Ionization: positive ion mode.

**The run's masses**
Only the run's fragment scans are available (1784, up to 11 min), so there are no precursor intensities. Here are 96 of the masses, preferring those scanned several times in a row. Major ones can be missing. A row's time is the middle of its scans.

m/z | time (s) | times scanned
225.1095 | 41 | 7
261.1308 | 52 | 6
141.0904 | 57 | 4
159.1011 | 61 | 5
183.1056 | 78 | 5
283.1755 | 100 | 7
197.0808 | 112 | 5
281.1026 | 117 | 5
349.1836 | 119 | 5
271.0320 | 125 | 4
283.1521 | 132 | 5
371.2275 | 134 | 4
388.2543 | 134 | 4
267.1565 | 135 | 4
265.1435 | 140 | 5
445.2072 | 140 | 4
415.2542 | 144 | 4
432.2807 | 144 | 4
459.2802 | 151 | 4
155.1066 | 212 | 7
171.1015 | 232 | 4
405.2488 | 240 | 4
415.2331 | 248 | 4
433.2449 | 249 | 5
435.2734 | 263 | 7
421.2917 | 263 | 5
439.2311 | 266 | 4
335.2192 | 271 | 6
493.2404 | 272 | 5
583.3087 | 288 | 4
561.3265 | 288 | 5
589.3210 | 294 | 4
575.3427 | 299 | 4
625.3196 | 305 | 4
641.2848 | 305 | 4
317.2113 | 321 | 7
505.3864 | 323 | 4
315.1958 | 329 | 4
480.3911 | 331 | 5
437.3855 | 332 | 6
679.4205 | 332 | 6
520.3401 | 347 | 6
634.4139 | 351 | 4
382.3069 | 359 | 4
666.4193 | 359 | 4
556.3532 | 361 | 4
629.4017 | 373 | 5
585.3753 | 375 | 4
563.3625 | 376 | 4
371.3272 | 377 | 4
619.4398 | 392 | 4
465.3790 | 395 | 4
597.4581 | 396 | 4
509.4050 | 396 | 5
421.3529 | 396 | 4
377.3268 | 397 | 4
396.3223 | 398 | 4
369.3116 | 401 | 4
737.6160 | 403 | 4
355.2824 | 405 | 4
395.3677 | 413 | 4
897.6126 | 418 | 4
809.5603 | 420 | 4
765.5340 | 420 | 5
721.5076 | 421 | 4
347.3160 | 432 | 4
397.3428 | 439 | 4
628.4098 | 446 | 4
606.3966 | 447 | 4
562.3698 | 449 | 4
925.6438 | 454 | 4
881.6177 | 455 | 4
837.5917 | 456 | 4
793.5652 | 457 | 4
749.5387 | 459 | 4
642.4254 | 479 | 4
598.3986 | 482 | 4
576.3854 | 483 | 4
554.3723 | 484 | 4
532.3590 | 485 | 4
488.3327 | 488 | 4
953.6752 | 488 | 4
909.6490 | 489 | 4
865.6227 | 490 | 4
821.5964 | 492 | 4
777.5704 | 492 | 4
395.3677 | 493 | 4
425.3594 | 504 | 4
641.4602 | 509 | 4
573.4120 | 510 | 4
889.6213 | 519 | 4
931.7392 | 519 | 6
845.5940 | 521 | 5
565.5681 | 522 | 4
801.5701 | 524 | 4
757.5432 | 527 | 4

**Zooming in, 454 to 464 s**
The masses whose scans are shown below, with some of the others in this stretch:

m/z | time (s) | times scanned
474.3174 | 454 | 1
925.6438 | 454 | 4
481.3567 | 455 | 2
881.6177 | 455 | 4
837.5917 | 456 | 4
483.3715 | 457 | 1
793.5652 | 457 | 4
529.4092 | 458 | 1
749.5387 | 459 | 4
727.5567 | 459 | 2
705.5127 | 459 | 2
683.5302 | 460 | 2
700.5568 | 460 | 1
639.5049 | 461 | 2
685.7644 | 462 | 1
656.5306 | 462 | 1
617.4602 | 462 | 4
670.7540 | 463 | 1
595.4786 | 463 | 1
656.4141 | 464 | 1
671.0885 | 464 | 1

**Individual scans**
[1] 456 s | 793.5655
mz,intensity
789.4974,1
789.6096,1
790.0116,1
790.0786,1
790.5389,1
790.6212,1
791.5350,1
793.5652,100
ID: Ion formula probably C40H82NaO13+. Another ion of the same compound would help confirm this.

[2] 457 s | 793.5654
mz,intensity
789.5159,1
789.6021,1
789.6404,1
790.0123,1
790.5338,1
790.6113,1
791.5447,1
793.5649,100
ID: Ion formula probably C40H82NaO13+. Another ion of the same compound would help confirm this.

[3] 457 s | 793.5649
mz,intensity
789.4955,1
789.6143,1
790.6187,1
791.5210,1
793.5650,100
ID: Ion formula probably C40H82NaO13+. Another ion of the same compound would help confirm this.

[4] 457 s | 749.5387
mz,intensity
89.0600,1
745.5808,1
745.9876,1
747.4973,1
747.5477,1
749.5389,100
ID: Ion formula probably C38H78NaO12+. Another ion of the same compound would help confirm this.

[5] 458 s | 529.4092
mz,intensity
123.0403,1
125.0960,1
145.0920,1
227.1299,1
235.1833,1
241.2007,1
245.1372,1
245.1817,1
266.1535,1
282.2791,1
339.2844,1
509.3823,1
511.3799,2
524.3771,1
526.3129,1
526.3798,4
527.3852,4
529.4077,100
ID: Ion formula probably C28H58NaO7+. Another ion of the same compound would help confirm this.

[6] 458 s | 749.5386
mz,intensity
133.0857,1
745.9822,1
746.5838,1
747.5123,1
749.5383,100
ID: Ion formula probably C38H78NaO12+. Another ion of the same compound would help confirm this.

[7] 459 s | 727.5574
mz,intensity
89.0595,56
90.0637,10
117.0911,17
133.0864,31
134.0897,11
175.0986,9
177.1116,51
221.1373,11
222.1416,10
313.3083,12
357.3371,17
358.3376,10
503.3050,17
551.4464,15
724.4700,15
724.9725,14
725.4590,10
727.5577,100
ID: Likely formula C38H78O12 ([M+H]+, ion C38H79O12+). Estimated probability 0.75.
Fragment ions:
- 727.5577 C38H79O12+ (precursor)
- 503.3050 C22H47O12+
- 357.3371 C22H45O3+
- 313.3083 C20H41O2+
- 221.1373 C10H21O5+
- 117.0911 C6H13O2+
- 89.0595 C4H9O2+
Candidates for C38H78O12 [M+H]+, with the chance of each:
- CCCCCCCCCCCCCCCCOCCOCCOCCOCCOCCOCCOCCOCCOCCOCCOCCO: 0.21
- other: 0.79

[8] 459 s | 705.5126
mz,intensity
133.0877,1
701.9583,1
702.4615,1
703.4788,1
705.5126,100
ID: Ion formula probably C36H74NaO11+. Another ion of the same compound would help confirm this.

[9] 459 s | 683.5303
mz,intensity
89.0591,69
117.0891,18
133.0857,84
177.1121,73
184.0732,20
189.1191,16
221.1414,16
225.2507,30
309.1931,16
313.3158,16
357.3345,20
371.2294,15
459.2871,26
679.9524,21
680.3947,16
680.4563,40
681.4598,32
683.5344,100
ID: Fragments with one fitting formula: 89.0591 C4H9O2+. Often a marker: 89.0591 (polyethylene glycol unit); isomers are possible.

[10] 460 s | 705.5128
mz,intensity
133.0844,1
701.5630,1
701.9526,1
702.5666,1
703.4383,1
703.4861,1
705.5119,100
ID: Ion formula probably C36H74NaO11+. Another ion of the same compound would help confirm this.

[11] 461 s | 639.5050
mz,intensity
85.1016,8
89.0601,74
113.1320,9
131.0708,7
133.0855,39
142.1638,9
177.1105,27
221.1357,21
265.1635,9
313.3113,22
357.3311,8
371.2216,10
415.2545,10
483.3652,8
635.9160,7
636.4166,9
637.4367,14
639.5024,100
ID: Ion formula probably C34H71O10+. Estimated probability 0.60.
Fragment ions:
- 639.5024 C34H71O10+ (precursor)
- 415.2545 C18H39O10+
- 265.1635 C12H25O6+
- 131.0708 C6H11O3+
- 113.1320 C8H17+
- 85.1016 C6H13+
Candidates for C34H70O10 [M+H]+, with the chance of each:
- CCCCCCCCCCCCCCCCOCCOCCOCCOCCOCCOCCOCCOCCOCCO: 0.19
- CC(C)(C)OCCCCCCCCCCCCCCOCCOCCOCCOCCOCCOCCOCCOCCO: 0.04
- other: 0.77

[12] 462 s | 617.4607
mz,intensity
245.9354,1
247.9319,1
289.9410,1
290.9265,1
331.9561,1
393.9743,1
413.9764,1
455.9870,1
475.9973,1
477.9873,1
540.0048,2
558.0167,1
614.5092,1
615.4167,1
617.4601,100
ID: Ion formula probably C32H66NaO9+. Another ion of the same compound would help confirm this.

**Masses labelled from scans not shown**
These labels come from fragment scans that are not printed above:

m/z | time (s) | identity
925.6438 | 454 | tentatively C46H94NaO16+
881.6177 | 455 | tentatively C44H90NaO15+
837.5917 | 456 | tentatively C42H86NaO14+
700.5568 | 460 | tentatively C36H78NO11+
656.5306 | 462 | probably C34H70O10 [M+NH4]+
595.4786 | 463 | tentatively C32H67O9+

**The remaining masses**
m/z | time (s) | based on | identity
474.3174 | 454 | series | likely an ethoxylated polymer, in a series 44.026 Da apart in neutral mass
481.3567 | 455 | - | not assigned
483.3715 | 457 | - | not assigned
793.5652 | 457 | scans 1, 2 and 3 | tentatively C40H82NaO13+
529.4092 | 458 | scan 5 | tentatively C28H58NaO7+
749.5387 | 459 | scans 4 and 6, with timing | probably [M+Na]+ of the molecule that gives 727.5567 (C38H78O12)
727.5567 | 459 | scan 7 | probably C38H78O12 [M+H]+
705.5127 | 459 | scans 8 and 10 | tentatively C36H74NaO11+
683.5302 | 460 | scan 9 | not assigned
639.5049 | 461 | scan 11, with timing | probably [M+H]+ of the molecule that gives 656.5306 (C34H70O10)
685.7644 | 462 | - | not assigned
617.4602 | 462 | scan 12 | tentatively C32H66NaO9+
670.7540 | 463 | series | likely an ethoxylated polymer, in a series 44.026 Da apart in neutral mass
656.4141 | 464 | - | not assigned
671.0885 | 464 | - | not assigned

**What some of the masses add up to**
- At 459 s, 2 masses probably come from one molecule, C38H78O12: 727.5567 [M+H]+ and 749.5387 [M+Na]+.
- At 462 s, 2 masses probably come from one molecule, C34H70O10: 656.5306 [M+NH4]+ and 639.5049 [M+H]+.